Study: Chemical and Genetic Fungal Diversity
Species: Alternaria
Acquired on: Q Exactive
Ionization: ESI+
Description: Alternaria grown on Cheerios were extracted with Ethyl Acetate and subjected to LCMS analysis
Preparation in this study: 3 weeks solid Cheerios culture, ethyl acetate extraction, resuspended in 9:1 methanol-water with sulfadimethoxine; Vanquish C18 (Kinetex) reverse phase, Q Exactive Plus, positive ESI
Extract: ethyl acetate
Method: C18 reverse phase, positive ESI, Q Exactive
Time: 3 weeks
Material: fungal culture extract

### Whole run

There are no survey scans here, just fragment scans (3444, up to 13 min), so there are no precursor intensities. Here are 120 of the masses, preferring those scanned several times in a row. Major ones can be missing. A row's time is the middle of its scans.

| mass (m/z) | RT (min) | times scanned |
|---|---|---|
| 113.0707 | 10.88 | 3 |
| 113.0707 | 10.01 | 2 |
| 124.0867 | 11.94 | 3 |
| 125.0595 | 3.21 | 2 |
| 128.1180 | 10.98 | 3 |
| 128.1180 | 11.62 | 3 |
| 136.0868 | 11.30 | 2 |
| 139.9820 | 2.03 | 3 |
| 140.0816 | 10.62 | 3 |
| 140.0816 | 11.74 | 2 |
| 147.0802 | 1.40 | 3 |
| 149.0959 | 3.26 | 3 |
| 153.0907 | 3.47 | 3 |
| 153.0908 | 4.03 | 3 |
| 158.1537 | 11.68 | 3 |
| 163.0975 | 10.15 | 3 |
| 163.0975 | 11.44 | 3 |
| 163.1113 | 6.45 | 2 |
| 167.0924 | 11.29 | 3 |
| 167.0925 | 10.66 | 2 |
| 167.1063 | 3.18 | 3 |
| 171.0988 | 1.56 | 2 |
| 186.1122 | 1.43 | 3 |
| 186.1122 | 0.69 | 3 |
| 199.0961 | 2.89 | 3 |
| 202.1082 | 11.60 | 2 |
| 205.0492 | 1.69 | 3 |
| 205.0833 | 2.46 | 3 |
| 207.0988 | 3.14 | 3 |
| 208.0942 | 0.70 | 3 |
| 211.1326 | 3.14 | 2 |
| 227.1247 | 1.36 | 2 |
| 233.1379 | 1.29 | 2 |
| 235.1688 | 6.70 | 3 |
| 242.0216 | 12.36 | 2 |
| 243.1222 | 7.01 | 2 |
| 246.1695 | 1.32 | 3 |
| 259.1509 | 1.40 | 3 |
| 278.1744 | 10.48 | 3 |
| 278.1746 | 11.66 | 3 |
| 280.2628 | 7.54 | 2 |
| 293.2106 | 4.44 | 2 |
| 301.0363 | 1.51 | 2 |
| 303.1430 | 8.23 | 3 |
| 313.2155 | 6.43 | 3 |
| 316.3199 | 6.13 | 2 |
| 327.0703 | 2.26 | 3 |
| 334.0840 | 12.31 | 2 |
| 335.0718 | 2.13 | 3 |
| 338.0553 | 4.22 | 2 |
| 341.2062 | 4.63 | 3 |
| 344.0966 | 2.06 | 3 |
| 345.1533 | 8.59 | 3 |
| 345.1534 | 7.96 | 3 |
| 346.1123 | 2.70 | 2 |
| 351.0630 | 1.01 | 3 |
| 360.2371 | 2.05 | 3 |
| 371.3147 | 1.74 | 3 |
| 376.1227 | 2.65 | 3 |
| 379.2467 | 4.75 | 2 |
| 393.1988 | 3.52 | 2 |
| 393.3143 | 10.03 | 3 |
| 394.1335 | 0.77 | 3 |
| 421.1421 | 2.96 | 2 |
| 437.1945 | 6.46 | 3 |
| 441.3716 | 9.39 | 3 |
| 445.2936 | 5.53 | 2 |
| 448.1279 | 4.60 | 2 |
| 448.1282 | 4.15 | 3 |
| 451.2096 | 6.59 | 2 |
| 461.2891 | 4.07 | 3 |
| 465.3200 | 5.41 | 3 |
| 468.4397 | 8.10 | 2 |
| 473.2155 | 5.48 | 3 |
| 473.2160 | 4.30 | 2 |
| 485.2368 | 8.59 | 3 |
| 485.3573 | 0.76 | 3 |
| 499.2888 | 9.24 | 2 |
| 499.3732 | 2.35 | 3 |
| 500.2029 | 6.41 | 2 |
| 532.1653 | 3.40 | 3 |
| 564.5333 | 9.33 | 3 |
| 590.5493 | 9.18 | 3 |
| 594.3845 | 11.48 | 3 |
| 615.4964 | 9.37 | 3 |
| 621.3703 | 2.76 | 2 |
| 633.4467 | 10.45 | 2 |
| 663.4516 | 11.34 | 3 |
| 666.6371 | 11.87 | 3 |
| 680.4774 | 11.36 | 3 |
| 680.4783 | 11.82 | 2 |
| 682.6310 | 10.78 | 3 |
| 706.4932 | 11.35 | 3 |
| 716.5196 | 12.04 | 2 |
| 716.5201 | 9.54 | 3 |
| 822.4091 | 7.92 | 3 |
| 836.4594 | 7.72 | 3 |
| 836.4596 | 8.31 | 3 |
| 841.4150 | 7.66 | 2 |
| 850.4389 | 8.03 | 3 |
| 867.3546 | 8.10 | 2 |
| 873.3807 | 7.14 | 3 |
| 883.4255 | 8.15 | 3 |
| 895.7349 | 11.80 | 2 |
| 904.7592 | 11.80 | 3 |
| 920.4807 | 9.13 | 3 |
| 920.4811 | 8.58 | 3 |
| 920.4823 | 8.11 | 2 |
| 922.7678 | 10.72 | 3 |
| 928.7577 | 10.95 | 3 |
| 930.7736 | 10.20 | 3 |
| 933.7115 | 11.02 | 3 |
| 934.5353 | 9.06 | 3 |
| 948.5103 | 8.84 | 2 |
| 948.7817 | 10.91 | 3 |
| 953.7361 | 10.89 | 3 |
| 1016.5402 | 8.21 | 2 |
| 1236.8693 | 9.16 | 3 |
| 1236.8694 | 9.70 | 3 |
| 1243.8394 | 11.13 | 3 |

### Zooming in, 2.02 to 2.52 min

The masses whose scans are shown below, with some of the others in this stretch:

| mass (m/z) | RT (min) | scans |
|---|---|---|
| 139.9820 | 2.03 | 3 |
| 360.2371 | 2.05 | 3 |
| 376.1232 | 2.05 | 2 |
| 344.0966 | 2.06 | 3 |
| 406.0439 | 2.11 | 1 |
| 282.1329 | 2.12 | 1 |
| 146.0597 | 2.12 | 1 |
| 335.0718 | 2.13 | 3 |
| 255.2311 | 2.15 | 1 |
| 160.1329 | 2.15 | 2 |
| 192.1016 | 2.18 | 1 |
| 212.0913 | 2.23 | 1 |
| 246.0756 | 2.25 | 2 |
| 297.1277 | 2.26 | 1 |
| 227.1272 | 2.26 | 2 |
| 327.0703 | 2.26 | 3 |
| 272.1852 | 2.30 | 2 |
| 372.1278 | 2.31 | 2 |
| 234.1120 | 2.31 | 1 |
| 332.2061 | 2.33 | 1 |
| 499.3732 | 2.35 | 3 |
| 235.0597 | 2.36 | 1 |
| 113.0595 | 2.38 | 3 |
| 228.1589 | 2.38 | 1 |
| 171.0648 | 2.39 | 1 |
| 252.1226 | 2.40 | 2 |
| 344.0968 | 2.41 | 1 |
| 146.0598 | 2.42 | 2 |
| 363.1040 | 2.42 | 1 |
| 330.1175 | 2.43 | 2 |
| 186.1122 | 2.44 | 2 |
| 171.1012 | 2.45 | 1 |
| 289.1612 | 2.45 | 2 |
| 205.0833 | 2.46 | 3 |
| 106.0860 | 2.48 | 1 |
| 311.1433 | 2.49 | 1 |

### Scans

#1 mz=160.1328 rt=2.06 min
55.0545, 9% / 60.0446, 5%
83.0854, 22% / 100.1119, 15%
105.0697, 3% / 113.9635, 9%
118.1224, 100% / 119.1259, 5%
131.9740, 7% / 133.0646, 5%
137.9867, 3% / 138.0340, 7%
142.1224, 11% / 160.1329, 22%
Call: Composition C8H18NO2+; not identified further. Confidence 1.00.
Peak assignments: 160.1329 C8H18NO2+ precursor | 142.1224 C8H16NO+ | 118.1224 C6H16NO+ | 100.1119 C6H14N+ | 83.0854 C6H11+ | 60.0446 C2H6NO+ | 55.0545 C4H7+

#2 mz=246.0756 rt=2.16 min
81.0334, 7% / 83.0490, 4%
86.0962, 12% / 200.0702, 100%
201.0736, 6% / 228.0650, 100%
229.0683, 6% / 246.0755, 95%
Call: C13H12NO4+; most likely C13H11NO4 as [M+H]+. No structure assigned. Confidence 0.75.
Peak assignments: 246.0755 C13H12NO4+ precursor | 228.0650 C13H10NO3+ | 200.0702 C12H10NO2+ | 81.0334 C5H5O+

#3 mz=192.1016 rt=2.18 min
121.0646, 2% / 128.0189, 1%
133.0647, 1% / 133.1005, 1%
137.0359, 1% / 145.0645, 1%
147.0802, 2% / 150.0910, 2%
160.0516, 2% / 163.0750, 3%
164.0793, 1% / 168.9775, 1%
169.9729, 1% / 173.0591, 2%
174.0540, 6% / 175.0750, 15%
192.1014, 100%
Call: Composition C11H14NO2+; not identified further. Confidence 0.95.
Peak assignments: 192.1014 C11H14NO2+ precursor | 175.0750 C11H11O2+ | 163.0750 C10H11O2+ | 160.0516 C10H8O2+• | 150.0910 C9H12NO+ | 147.0802 C10H11O+ | 145.0645 C10H9O+ | 133.0647 C9H9O+ | 121.0646 C8H9O+

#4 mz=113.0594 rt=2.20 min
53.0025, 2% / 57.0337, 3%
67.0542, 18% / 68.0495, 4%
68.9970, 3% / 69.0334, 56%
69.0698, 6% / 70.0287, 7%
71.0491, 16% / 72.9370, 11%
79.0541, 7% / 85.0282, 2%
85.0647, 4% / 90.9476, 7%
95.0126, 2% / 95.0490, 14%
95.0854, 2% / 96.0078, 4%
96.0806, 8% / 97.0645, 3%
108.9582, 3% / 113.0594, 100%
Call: Composition C6H9O2+; not identified further. Confidence 1.00.
Structure candidates for C6H10O3 [M+H-H2O]+, most likely first: (Hydroxyethyl)methacrylate, C=C(C)C(=O)OCCO 0.14 | other 0.86
Peak assignments: 113.0594 C6H9O2+ precursor | 95.0490 C6H7O+ | 85.0647 C5H9O+ | 71.0491 C4H7O+ | 69.0698 C5H9+ | 69.0334 C4H5O+ | 68.9970 C3HO2+ | 67.0542 C5H7+ | 57.0337 C3H5O+

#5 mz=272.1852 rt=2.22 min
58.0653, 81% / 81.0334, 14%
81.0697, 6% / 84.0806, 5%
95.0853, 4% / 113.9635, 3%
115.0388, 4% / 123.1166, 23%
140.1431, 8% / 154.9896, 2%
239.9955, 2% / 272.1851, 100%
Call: C14H26NO4+; most likely C14H25NO4 as [M+H]+. No structure assigned. Confidence 0.94. Class: Fatty Acyls.
Structure candidates for C14H25NO4 [M+H]+, most likely first: COC(=O)CCC(=O)OC1CC(C)(C)NC(C)(C)C1 0.25 | CC1(C)CC(OC(=O)CCCC(=O)O)CC(C)(C)N1 0.23 | CC(CC(=O)OC1CC(C)(C)NC(C)(C)C1)C(=O)O 0.04 | other 0.48
Peak assignments: 272.1851 C14H26NO4+ precursor | 140.1431 C9H18N+ | 123.1166 C9H15+ | 115.0388 C5H7O3+ | 95.0853 C7H11+ | 84.0806 C5H10N+ | 81.0697 C6H9+ | 81.0334 C5H5O+ | 58.0653 C3H8N+

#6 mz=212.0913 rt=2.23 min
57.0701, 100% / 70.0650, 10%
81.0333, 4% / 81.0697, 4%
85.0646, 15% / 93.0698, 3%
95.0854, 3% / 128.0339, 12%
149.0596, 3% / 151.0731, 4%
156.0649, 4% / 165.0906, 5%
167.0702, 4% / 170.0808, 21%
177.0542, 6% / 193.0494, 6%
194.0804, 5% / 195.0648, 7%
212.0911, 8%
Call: Composition C10H14NO4+; not identified further. Confidence 1.00.
Peak assignments: 212.0911 C10H14NO4+ precursor | 195.0648 C10H11O4+ | 194.0804 C10H12NO3+ | 177.0542 C10H9O3+ | 170.0808 C8H12NO3+ | 128.0339 C5H6NO3+ | 85.0646 C5H9O+ | 81.0697 C6H9+ | 81.0333 C5H5O+ | 70.0650 C4H8N+ | 57.0701 C4H9+

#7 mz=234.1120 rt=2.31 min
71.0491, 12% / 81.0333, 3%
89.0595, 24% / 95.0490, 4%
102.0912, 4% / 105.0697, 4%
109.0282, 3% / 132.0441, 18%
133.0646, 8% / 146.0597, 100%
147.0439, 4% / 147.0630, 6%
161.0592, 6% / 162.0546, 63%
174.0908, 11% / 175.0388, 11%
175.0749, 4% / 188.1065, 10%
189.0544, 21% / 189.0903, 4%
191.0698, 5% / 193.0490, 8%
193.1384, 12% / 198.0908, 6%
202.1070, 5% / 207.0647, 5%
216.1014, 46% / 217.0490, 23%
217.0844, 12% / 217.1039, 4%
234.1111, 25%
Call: C13H16NO3+; most likely C13H15NO3 as [M+H]+. No structure assigned. Confidence 0.88.
Peak assignments: 234.1111 C13H16NO3+ precursor | 216.1014 C13H14NO2+ | 198.0908 C13H12NO+ | 191.0698 C11H11O3+ | 189.0903 C12H13O2+ | 189.0544 C11H9O3+ | 188.1065 C12H14NO+ | 175.0388 C10H7O3+ | 174.0908 C11H12NO+ | 162.0546 C9H8NO2+ | 161.0592 C10H9O2+ | 146.0597 C9H8NO+ | 133.0646 C9H9O+ | 132.0441 C8H6NO+ | 105.0697 C8H9+ | 102.0912 C5H12NO+ | 95.0490 C6H7O+ | 71.0491 C4H7O+

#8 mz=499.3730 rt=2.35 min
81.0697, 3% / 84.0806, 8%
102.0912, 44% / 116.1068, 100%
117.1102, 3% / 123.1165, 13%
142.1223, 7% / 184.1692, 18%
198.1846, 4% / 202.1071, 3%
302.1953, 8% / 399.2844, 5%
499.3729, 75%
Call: C27H51N2O6+; most likely C27H50N2O6 as [M+H]+. No structure assigned. Confidence 0.97.
Peak assignments: 499.3729 C27H51N2O6+ precursor | 399.2844 C21H39N2O5+ | 302.1953 C15H28NO5+ | 198.1846 C12H24NO+ | 184.1692 C11H22NO+ | 142.1223 C8H16NO+ | 123.1165 C9H15+ | 116.1068 C6H14NO+ | 102.0912 C5H12NO+ | 84.0806 C5H10N+

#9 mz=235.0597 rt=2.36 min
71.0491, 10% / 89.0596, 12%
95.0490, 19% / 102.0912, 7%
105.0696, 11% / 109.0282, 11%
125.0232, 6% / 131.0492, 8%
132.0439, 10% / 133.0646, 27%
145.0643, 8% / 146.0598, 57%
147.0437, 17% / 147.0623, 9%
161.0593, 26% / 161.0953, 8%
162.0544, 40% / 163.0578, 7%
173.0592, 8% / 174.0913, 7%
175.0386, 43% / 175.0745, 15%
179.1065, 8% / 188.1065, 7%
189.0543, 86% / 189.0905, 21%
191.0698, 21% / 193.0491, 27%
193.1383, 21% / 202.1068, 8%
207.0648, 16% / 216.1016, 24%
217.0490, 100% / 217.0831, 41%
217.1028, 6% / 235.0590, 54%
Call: Composition C12H11O5+; not identified further. Confidence 1.00.
Peak assignments: 235.0590 C12H11O5+ precursor | 217.0490 C12H9O4+ | 207.0648 C11H11O4+ | 193.0491 C10H9O4+ | 191.0698 C11H11O3+ | 189.0543 C11H9O3+ | 175.0386 C10H7O3+ | 173.0592 C11H9O2+ | 161.0593 C10H9O2+ | 147.0437 C9H7O2+ | 145.0643 C10H9O+ | 133.0646 C9H9O+ | 131.0492 C9H7O+ | 125.0232 C6H5O3+ | 109.0282 C6H5O2+ | 105.0696 C8H9+ | 95.0490 C6H7O+ | 71.0491 C4H7O+

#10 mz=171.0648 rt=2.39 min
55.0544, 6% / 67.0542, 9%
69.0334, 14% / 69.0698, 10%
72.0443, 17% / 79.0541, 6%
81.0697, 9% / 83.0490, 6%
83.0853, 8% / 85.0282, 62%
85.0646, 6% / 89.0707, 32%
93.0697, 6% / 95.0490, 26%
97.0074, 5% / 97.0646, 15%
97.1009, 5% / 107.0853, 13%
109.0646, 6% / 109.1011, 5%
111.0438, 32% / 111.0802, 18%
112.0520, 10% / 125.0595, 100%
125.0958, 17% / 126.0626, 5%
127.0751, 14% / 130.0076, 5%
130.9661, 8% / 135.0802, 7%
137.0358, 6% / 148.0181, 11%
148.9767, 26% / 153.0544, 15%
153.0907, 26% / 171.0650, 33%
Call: C8H11O4+; most likely C8H10O4 as [M+H]+. No structure assigned. Confidence 0.97.
Structure candidates for C8H10O4 [M+H]+, most likely first: Penicillic acid, C=C(C)C(=O)C(=CC(=O)O)OC 0.15 | 5-hydroxy-4-methoxy-5-prop-1-en-2-ylfuran-2-one, C=C(C)C1(O)OC(=O)C=C1OC 0.06 | other 0.79
Peak assignments: 171.0650 C8H11O4+ precursor | 153.0544 C8H9O3+ | 127.0751 C7H11O2+ | 125.0595 C7H9O2+ | 111.0438 C6H7O2+ | 109.0646 C7H9O+ | 97.0646 C6H9O+ | 95.0490 C6H7O+ | 93.0697 C7H9+ | 85.0646 C5H9O+ | 85.0282 C4H5O2+ | 83.0853 C6H11+ | 83.0490 C5H7O+ | 81.0697 C6H9+ | 79.0541 C6H7+ | 69.0698 C5H9+ | 69.0334 C4H5O+ | 67.0542 C5H7+ | 55.0544 C4H7+

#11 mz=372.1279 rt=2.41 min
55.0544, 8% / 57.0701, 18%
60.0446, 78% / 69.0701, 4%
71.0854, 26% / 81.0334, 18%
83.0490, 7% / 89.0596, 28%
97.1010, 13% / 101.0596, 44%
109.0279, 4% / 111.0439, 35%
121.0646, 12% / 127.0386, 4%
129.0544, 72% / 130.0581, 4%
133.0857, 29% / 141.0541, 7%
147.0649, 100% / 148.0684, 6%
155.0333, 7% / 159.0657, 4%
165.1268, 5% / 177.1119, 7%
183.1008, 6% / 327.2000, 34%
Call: Level 4: C16H22NO9+.
Peak assignments: 183.1008 C10H15O3+ | 177.1119 C8H17O4+ | 165.1268 C11H17O+ | 155.0333 C7H7O4+ | 147.0649 C6H11O4+ | 141.0541 C7H9O3+ | 133.0857 C6H13O3+ | 129.0544 C6H9O3+ | 127.0386 C6H7O3+ | 121.0646 C8H9O+ | 111.0439 C6H7O2+ | 109.0279 C6H5O2+ | 101.0596 C5H9O2+ | 97.1010 C7H13+ | 89.0596 C4H9O2+ | 83.0490 C5H7O+ | 81.0334 C5H5O+ | 71.0854 C5H11+ | 69.0701 C5H9+ | 57.0701 C4H9+ | 55.0544 C4H7+

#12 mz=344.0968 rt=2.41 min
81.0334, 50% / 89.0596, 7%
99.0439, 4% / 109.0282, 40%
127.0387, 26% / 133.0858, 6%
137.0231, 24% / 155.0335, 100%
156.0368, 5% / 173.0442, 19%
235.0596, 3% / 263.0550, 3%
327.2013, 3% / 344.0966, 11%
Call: Composition C14H18NO9+; not identified further. Confidence 0.98.
Peak assignments: 344.0966 C14H18NO9+ precursor | 173.0442 C7H9O5+ | 155.0335 C7H7O4+ | 137.0231 C7H5O3+ | 133.0858 C6H13O3+ | 127.0387 C6H7O3+ | 109.0282 C6H5O2+ | 89.0596 C4H9O2+ | 81.0334 C5H5O+

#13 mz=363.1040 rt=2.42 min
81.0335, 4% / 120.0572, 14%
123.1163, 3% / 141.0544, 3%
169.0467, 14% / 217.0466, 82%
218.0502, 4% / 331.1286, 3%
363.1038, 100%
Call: C16H20NaO8+; most likely C16H20O8 as [M+Na]+. No structure assigned. Confidence 0.99.
Peak assignments: 363.1038 C16H20NaO8+ precursor | 217.0466 C10H10NaO4+ | 169.0467 C6H10NaO4+ | 120.0572 C8H8O+• | 81.0335 C5H5O+

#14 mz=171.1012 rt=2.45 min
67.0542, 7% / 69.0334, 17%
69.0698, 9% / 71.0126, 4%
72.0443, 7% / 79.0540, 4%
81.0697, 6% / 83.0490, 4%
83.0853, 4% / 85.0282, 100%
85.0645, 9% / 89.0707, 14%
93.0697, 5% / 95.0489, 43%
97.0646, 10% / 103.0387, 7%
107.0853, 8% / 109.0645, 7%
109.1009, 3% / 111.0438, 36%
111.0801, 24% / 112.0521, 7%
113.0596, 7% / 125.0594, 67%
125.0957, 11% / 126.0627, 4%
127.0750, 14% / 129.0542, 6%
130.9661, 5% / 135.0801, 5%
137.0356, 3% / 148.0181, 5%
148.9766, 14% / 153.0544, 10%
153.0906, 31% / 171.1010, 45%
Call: Composition C9H15O3+; not identified further. Confidence 1.00.
Peak assignments: 171.1010 C9H15O3+ precursor | 153.0906 C9H13O2+ | 135.0801 C9H11O+ | 129.0542 C6H9O3+ | 127.0750 C7H11O2+ | 125.0957 C8H13O+ | 125.0594 C7H9O2+ | 113.0596 C6H9O2+ | 111.0801 C7H11O+ | 111.0438 C6H7O2+ | 109.0645 C7H9O+ | 107.0853 C8H11+ | 103.0387 C4H7O3+ | 97.0646 C6H9O+ | 95.0489 C6H7O+ | 93.0697 C7H9+ | 85.0645 C5H9O+ | 85.0282 C4H5O2+ | 81.0697 C6H9+ | 69.0698 C5H9+ | 69.0334 C4H5O+ | 67.0542 C5H7+

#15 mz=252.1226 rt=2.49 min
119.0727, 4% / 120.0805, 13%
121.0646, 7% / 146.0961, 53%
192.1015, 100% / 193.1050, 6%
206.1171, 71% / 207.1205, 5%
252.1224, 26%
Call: C13H18NO4+; most likely C13H17NO4 as [M+H]+. No structure assigned. Confidence 0.97. Class: Carboxylic acids and derivatives.
Structure candidates for C13H17NO4 [M+H]+, most likely first: COC(=O)C(C)NC(Cc1ccccc1)C(=O)O (in silico) 0.10 | 1-methyl hydrogen 3-phenyl-2(s),2'(s)-iminodipropionate, COC(=O)C(Cc1ccccc1)NC(C)C(=O)O 0.08 | CC(CC(=O)O)NC(Cc1ccccc1)C(=O)O (in silico) 0.04 | other 0.78
Peak assignments: 252.1224 C13H18NO4+ precursor | 206.1171 C12H16NO2+ | 192.1015 C11H14NO2+ | 146.0961 C10H12N+ | 121.0646 C8H9O+ | 120.0805 C8H10N+

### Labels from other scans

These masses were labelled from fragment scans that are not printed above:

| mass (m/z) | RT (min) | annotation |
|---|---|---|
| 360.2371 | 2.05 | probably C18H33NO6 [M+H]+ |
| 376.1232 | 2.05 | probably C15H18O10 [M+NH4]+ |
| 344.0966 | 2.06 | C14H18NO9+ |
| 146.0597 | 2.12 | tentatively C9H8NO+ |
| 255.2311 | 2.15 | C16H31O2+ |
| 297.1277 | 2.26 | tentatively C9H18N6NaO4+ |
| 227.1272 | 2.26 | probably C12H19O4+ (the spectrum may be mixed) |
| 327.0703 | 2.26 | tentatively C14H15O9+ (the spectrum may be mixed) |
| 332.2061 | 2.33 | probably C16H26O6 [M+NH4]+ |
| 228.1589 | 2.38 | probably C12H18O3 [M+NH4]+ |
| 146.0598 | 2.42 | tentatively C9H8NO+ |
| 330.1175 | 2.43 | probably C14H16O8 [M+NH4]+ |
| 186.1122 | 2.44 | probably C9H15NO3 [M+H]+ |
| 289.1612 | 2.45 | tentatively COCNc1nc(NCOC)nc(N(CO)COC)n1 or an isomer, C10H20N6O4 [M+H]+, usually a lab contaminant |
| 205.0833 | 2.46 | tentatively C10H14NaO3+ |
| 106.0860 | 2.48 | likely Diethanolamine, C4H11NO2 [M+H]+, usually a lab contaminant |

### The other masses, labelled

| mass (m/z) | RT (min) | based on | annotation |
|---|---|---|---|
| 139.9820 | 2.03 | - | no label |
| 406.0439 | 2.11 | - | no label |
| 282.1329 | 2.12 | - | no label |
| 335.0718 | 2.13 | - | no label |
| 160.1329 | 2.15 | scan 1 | C8H18NO2+ |
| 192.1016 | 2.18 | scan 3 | C11H14NO2+ |
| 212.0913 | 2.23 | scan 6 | C10H14NO4+ |
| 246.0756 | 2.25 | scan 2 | probably C13H11NO4 [M+H]+ |
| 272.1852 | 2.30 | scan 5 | probably C14H25NO4 [M+H]+ |
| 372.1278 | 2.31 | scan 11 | C16H22NO9+ |
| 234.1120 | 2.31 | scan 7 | probably C13H15NO3 [M+H]+ |
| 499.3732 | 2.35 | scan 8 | probably C27H50N2O6 [M+H]+ |
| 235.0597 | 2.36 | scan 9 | C12H11O5+ |
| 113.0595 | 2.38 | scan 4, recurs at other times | C6H9O2+ (perhaps background, or a peak's tail) |
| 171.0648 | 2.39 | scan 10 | probably C8H10O4 [M+H]+ |
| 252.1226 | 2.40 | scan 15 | probably C13H17NO4 [M+H]+ |
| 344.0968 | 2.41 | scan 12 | C14H18NO9+ |
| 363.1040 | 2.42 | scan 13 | probably C16H20O8 [M+Na]+ |
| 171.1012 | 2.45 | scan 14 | C9H15O3+ |
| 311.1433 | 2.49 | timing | probably [M+Na]+ of the molecule that gives 289.1612 (tentatively COCNc1nc(NCOC)nc(N(CO)COC)n1 or an isomer), usually a lab contaminant |

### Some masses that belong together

- At 2.45 min, 2 masses probably come from one molecule, tentatively COCNc1nc(NCOC)nc(N(CO)COC)n1 or an isomer (C10H20N6O4), usually a lab contaminant: 289.1612 [M+H]+ and 311.1433 [M+Na]+.